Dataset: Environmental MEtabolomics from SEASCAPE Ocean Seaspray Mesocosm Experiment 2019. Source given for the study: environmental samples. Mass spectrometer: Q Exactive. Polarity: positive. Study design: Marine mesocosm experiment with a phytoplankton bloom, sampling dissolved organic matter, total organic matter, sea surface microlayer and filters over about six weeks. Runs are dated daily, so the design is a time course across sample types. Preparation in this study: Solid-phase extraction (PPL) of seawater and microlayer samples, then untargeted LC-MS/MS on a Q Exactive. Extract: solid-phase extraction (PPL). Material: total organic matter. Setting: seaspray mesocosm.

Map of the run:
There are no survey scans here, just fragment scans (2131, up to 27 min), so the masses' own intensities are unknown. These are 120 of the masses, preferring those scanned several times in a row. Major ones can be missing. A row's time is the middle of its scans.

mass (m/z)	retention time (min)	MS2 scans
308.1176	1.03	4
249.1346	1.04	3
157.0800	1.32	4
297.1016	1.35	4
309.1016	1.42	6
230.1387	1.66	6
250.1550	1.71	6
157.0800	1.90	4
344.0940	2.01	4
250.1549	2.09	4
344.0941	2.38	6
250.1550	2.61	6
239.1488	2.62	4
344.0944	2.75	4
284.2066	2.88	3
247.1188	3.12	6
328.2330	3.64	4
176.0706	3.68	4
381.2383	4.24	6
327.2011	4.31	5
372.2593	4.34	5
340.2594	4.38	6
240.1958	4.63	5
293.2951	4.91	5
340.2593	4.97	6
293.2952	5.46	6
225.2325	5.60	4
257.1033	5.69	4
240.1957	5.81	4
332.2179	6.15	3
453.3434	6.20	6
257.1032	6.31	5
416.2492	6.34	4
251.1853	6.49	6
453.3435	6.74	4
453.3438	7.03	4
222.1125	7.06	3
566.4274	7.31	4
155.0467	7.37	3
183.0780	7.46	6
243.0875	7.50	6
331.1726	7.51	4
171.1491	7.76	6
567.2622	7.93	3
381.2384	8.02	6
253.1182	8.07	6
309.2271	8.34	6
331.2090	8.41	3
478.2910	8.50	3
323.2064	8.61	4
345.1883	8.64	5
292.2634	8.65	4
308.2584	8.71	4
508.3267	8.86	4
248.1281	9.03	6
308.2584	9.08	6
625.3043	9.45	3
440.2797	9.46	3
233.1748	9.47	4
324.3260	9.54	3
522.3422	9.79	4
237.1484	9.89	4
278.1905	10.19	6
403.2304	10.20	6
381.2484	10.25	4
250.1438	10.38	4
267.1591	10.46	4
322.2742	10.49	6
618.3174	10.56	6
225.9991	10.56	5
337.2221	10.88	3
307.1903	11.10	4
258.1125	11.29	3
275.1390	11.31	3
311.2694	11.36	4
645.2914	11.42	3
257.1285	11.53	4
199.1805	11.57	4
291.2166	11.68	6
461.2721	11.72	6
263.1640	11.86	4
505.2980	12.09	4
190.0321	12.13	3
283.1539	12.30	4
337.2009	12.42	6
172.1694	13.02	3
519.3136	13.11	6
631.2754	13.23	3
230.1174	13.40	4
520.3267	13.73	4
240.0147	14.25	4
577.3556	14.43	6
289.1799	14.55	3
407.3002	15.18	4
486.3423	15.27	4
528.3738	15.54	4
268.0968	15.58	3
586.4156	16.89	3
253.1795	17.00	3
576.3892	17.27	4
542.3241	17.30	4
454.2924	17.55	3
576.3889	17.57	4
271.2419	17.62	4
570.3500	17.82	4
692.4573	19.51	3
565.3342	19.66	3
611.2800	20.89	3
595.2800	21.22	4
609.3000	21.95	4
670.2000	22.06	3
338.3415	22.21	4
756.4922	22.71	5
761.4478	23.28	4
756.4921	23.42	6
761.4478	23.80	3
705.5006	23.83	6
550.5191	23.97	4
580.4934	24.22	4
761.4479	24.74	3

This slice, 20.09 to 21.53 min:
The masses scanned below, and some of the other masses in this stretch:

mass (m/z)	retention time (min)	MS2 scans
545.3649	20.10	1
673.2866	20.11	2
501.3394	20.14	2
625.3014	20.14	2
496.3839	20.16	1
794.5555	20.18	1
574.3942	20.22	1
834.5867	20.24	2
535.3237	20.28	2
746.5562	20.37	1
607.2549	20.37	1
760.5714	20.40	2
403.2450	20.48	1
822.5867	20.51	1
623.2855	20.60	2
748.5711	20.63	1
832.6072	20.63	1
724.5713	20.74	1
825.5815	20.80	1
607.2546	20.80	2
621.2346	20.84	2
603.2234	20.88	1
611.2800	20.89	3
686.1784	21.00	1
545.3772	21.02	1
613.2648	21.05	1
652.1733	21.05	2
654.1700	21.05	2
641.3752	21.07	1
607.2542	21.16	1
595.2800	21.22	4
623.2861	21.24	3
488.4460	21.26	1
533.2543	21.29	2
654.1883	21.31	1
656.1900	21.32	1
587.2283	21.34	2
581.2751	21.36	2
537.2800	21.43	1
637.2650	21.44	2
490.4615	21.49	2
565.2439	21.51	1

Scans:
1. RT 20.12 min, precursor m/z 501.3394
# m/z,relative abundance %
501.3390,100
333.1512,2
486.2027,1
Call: [M+Na]+ of C25H50O8; a weak lead is CCCCCCCCCCCCOCCOCCOCCOCCOCCOCC(=O)OC or something close to it. Another ion of the same compound would help confirm this. Confidence 0.69.
Annotated peaks:
333.1512 C13H26NaO8+
501.3390 C25H50NaO8+ (precursor)

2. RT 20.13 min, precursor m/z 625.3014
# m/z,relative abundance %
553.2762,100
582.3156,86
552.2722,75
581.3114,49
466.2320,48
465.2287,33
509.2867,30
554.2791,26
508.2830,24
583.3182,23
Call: Ion C36H41N4O6+, likely [M+H]+ of C36H40N4O6; structure open.

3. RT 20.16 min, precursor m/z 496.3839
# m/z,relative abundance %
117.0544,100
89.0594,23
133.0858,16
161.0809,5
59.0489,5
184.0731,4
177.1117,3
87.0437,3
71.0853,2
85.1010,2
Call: Comes out with scan 1, and together they fit one molecule, C25H50O8, as [M+Na]+ there and [M+NH4]+ here. [M+NH4]+ of C25H50O8; probably CCCCCCCCCCCCOCCOCCOCCOCCOCCOCC(=O)OC or a near isomer. Confidence 0.72.
Annotated peaks:
59.0489 C3H7O+
89.0594 C4H9O2+
117.0544 C5H9O3+
133.0858 C6H13O3+
161.0809 C7H13O4+

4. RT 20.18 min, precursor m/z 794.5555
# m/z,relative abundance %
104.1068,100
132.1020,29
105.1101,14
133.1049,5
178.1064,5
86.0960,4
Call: Best ion formula, uncertain: C48H76NO8+.
Annotated peaks:
86.0960 C5H12N+
104.1068 C5H14NO+
132.1020 C6H14NO2+
178.1064 C7H16NO4+

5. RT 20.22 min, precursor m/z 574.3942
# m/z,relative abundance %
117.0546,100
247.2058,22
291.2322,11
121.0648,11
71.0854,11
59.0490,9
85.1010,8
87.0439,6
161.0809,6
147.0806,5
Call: [M+NH4]+ of C30H52O9; a weak lead is CCCCCCCCCc1ccc(OCCOCCOCCOCCOCCOCCOCC(=O)OC)cc1 or something close to it. Confidence 0.53.
Ranked candidates for C30H52O9 [M+NH4]+:
CCCCCCCCCc1ccc(OCCOCCOCCOCCOCCOCCOCC(=O)OC)cc1 0.41
CCCCCCCCCc1ccc(OCCOCCOCCOCCOCCOCCOCCC(=O)O)cc1 0.19
none of these 0.40
Annotated peaks:
59.0490 C3H7O+
71.0854 C5H11+
85.1010 C6H13+
87.0439 C4H7O2+
117.0546 C5H9O3+
121.0648 C8H9O+
147.0806 C10H11O+
161.0809 C7H13O4+
247.2058 C17H27O+
291.2322 C19H31O2+

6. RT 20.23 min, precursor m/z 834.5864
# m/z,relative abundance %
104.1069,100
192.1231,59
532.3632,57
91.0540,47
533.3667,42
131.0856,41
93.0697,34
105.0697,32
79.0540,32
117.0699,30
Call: By mass alone: 131.0856 C10H11+, 117.0699 C9H9+, 105.0697 C8H9+, 104.1069 C5H14NO+, 93.0697 C7H9+, 91.0540 C7H7+, 79.0540 C6H7+.

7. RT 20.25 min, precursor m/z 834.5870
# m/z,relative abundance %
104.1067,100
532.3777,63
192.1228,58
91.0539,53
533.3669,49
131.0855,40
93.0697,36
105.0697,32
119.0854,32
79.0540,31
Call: By mass alone: 131.0855 C10H11+, 119.0854 C9H11+, 105.0697 C8H9+, 104.1067 C5H14NO+, 93.0697 C7H9+, 91.0539 C7H7+, 79.0540 C6H7+.

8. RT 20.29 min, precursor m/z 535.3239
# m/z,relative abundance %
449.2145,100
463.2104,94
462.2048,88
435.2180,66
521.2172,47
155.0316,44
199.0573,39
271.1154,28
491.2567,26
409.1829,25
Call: Ion formula C28H48NaO8+; adduct and structure open. Another ion of the same compound would help confirm this.

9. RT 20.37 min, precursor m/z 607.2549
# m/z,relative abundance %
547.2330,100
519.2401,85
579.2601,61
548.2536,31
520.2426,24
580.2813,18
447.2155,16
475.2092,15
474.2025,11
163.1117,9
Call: Best ion formula, uncertain: C35H35N4O6+. Confidence 0.70.
Annotated peaks:
163.1117 C11H15O+
447.2155 C28H31O5+
474.2025 C27H28N3O5+
475.2092 C27H29N3O5+•
519.2401 C32H31N4O3+ (C3H4O3 lost)
547.2330 C33H31N4O4+ (C2H4O2 lost)
548.2536 C34H34N3O4+ (CHNO2 lost)
579.2601 C34H35N4O5+ (CO lost)

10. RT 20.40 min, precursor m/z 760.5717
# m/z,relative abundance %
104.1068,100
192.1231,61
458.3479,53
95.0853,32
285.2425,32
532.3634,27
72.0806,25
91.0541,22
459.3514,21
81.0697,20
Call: Best ion formula, uncertain: C45H78NO8+.
Annotated peaks:
72.0806 C4H10N+
81.0697 C6H9+
91.0541 C7H7+
95.0853 C7H11+
104.1068 C5H14NO+
192.1231 C8H18NO4+
285.2425 C17H33O3+
458.3479 C25H48NO6+
532.3634 C31H50NO6+

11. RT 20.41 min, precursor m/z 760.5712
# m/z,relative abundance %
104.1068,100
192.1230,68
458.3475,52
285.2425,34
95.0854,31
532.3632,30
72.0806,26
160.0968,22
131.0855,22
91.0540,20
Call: Best ion formula, uncertain: C45H78NO8+.
Annotated peaks:
72.0806 C4H10N+
91.0540 C7H7+
95.0854 C7H11+
104.1068 C5H14NO+
131.0855 C10H11+
160.0968 C7H14NO3+
192.1230 C8H18NO4+
285.2425 C17H33O3+
458.3475 C25H48NO6+
532.3632 C31H50NO6+

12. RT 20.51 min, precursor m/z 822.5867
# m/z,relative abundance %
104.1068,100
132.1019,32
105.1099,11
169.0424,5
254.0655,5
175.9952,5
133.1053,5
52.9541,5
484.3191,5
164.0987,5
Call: By mass alone: 132.1019 C6H14NO2+, 104.1068 C5H14NO+.

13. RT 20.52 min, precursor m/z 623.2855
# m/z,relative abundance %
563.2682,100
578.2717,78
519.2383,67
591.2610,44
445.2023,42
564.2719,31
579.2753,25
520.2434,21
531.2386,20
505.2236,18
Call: Ion C36H39N4O6+, likely [M+H]+ of C36H38N4O6; structure open.

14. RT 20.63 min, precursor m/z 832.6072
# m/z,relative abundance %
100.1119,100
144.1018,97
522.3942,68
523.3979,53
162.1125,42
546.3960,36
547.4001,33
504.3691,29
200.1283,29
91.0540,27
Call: Level 3: DGTS 42:10 | C52H81NO7 | [M+H]+.
Annotated peaks:
91.0540 C7H7+
100.1119 C6H14N+
144.1018 C7H14NO2+
162.1125 C7H16NO3+
200.1283 C10H18NO3+
504.3691 C30H50NO5+
522.3942 C34H52NO3+
523.3979 C31H55O6+
547.4001 C33H55O6+

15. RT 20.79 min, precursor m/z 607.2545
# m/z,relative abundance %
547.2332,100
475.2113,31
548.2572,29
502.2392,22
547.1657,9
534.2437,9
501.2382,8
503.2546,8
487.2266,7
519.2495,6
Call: Best ion formula, uncertain: C35H35N4O6+. Confidence 0.75.
Annotated peaks:
502.2392 C34H32NO3+
547.2332 C33H31N4O4+ (C2H4O2 lost)

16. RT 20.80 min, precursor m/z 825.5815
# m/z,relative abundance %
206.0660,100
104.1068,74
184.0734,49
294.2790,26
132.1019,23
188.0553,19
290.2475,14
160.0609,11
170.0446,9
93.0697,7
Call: By mass alone: 170.0446 C7H8NO4+, 160.0609 C6H10NO4+, 132.1019 C6H14NO2+, 104.1068 C5H14NO+, 93.0697 C7H9+.

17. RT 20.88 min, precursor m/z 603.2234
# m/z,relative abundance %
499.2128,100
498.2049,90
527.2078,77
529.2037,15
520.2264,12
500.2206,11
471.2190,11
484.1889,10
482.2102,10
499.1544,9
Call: Best ion formula, uncertain: C35H31N4O6+. Confidence 0.56.
Ranked candidates for C35H30N4O6 [M+H]+:
C=CC1=C(C)c2cc3[nH]c(cc4nc(c5c6[nH]c(cc1n2)c(C)c6C(=O)C5(O)C(=O)OC)C(C=CC(=O)O)=C4C)c(C)c3C=C 0.42
C=CC1=C(C)C2=NC1=CC1=C(C)C3=C(O)C(C(=O)OC)C(=C4N=C(C=c5[nH]c(c(C=C)c5C)=C2)C(C)=C4C=CC2(O)OO2)C3=N1 0.04
none of these 0.54
Annotated peaks:
527.2078 C33H27N4O3+ (C2H4O3 lost)

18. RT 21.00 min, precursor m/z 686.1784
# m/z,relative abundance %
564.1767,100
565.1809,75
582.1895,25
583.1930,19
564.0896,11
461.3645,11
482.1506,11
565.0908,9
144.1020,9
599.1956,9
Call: By mass alone: 144.1020 C7H14NO2+.

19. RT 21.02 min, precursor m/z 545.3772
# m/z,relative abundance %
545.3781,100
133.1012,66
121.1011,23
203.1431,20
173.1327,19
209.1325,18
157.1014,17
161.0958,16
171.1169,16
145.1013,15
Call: Ion C40H49O+, likely [M+H]+ of C40H48O; structure open. Confidence 0.73.
Annotated peaks:
121.1011 C9H13+
133.1012 C10H13+
145.1013 C11H13+
157.1014 C12H13+
161.0958 C11H13O+
171.1169 C13H15+
173.1327 C13H17+
203.1431 C14H19O+
209.1325 C16H17+
545.3781 C40H49O+ (precursor)

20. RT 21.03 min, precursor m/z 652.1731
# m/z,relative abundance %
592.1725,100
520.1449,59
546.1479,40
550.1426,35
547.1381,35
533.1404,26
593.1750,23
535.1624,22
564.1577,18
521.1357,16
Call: Ranked ion formulas (unconfirmed): C33H29F3N3O6S+ 0.27.

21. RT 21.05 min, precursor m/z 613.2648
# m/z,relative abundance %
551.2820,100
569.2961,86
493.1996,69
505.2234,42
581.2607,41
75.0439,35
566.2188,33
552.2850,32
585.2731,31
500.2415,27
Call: Best ion formula, uncertain: C34H37N4O7+. This scan alone may not settle the call.

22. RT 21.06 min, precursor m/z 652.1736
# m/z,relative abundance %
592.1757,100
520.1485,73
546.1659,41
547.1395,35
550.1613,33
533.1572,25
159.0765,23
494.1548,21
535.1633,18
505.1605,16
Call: By mass alone: 159.0765 C6H11N2O3+.

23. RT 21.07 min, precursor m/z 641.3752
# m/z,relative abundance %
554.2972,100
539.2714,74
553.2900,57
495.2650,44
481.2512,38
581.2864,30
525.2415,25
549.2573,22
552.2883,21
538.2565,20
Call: Not annotated.

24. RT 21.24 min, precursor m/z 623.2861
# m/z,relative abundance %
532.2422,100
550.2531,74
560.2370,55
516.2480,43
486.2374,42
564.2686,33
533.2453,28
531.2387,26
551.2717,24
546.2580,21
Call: Best ion formula, uncertain: C36H39N4O6+.

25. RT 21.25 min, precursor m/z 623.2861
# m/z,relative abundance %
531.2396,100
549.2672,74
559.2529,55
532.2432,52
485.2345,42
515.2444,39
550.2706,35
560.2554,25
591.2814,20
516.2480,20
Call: Ion C36H39N4O6+, likely [M+H]+ of C36H38N4O6; structure open. Confidence 0.77.
Annotated peaks:
485.2345 C32H29N4O+
531.2396 C33H31N4O3+ (C3H8O3 lost)
532.2432 C30H34N3O6+ (C6H5N lost)

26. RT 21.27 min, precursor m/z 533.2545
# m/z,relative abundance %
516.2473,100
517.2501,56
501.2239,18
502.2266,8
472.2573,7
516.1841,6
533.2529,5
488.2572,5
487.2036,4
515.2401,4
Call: Best ion formula, uncertain: C33H33N4O3+.

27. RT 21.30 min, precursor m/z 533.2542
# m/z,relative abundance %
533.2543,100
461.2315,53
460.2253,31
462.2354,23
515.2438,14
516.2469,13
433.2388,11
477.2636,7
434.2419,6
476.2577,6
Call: Ion C33H33N4O3+, likely [M+H]+ of C33H32N4O3; structure open.

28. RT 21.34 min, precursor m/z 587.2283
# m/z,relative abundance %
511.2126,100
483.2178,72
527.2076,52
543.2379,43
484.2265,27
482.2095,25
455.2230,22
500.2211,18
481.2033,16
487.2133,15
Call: Ion C35H31N4O5+, likely [M+H]+ of C35H30N4O5; structure open. Confidence 0.74. Class: Tetrapyrroles and derivatives.
Ranked candidates for C35H30N4O5 [M+H]+:
C=CC1=C(C)c2cc3[nH]c(c(C=CC(=O)O)c3C)c3c4nc(cc5[nH]c(cc1n2)c(C)c5C=C)C(C)=C4C(=O)C3C(=O)OC 0.44
none of these 0.56
Annotated peaks:
484.2265 C34H30NO2+
487.2133 C31H27N4O2+
500.2211 C34H30NO3+ (CHN3O2 lost)
511.2126 C33H27N4O2+ (C2H4O3 lost)
527.2076 C33H27N4O3+ (C2H4O2 lost)
543.2379 C34H31N4O3+ (CO2 lost)

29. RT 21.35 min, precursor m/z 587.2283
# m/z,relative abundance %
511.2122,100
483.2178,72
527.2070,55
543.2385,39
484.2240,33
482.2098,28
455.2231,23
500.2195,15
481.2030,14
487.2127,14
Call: Best ion formula, uncertain: C35H31N4O5+. This scan alone may not settle the call. Confidence 0.73.
Ranked candidates for C35H30N4O5 [M+H]+:
C=CC1=C(C)c2cc3[nH]c(c(C=CC(=O)O)c3C)c3c4nc(cc5[nH]c(cc1n2)c(C)c5C=C)C(C)=C4C(=O)C3C(=O)OC 0.27
none of these 0.73
Annotated peaks:
481.2030 C32H25N4O+
487.2127 C31H27N4O2+
511.2122 C33H27N4O2+ (C2H4O3 lost)
527.2070 C33H27N4O3+ (C2H4O2 lost)
543.2385 C34H31N4O3+ (CO2 lost)

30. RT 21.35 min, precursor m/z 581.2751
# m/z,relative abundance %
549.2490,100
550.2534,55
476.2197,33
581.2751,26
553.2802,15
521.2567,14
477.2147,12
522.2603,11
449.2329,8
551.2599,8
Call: Ion C34H37N4O5+, likely [M+H]+ of C34H36N4O5; structure open. This scan alone may not settle the call. Confidence 0.74.
Annotated peaks:
449.2329 C29H29N4O+
476.2197 C30H28N4O2+•
477.2147 C26H29N4O5+
549.2490 C33H33N4O4+ (CH4O lost)
553.2802 C33H37N4O4+ (CO lost)
581.2751 C34H37N4O5+ (precursor)

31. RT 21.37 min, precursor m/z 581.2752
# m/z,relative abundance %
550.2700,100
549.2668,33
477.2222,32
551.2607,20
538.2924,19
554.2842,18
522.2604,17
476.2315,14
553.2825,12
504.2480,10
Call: Best ion formula, uncertain: C34H37N4O5+. This scan alone may not settle the call.

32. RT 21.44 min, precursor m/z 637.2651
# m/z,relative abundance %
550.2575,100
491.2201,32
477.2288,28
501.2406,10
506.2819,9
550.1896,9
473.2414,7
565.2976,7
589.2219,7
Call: Ranked ion formulas (unconfirmed): C31H40F3N4O5S+ 0.11.

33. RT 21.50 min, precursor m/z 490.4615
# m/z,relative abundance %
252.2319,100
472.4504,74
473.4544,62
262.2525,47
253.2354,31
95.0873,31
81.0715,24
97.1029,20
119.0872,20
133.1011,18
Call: Probably Cer 32:2;O2, C32H61NO3, as [M+H-H2O]+.

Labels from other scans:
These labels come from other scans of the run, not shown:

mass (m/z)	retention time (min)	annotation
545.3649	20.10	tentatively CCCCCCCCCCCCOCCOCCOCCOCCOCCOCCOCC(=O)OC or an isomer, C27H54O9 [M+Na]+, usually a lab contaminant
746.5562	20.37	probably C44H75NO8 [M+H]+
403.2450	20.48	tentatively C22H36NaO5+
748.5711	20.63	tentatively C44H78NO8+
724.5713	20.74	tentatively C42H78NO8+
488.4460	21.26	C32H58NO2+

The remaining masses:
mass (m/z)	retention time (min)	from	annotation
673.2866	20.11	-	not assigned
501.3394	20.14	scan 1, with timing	probably [M+Na]+ of the molecule that gives 496.3839 (likely CCCCCCCCCCCCOCCOCCOCCOCCOCCOCC(=O)OC or an isomer), usually a lab contaminant
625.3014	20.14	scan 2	probably C36H40N4O6 [M+H]+
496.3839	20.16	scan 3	likely CCCCCCCCCCCCOCCOCCOCCOCCOCCOCC(=O)OC or an isomer, C25H50O8 [M+NH4]+, usually a lab contaminant
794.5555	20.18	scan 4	tentatively C48H76NO8+
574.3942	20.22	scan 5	tentatively CCCCCCCCCc1ccc(OCCOCCOCCOCCOCCOCCOCC(=O)OC)cc1 or an isomer, C30H52O9 [M+NH4]+, usually a lab contaminant
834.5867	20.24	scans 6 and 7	not assigned
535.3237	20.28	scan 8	probably C28H48NaO8+
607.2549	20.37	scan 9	tentatively C35H35N4O6+
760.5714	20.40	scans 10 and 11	tentatively C45H78NO8+
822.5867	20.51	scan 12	not assigned
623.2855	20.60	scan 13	probably C36H38N4O6 [M+H]+
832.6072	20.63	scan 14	DGTS 42:10, C52H81NO7 [M+H]+
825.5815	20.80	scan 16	not assigned
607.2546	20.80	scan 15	tentatively C35H35N4O6+
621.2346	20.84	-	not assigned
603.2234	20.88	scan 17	tentatively C35H31N4O6+
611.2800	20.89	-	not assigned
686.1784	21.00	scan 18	not assigned
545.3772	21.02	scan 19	probably C40H48O [M+H]+
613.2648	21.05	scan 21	tentatively C34H37N4O7+
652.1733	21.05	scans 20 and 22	not assigned
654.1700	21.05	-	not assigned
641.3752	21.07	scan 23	not assigned
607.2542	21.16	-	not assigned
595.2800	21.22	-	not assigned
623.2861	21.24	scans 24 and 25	probably C36H38N4O6 [M+H]+
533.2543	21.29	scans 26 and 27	probably C33H32N4O3 [M+H]+
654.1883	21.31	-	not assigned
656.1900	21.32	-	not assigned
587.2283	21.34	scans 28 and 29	probably C35H30N4O5 [M+H]+
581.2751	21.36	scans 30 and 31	probably C34H36N4O5 [M+H]+
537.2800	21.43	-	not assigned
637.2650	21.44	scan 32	not assigned
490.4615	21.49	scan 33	likely Cer 32:2;O2, C32H61NO3 [M+H-H2O]+
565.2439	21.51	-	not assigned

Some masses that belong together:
- At 20.16 min, 2 masses probably come from one molecule, likely CCCCCCCCCCCCOCCOCCOCCOCCOCCOCC(=O)OC or an isomer (C25H50O8), usually a lab contaminant: 496.3839 [M+NH4]+ and 501.3394 [M+Na]+.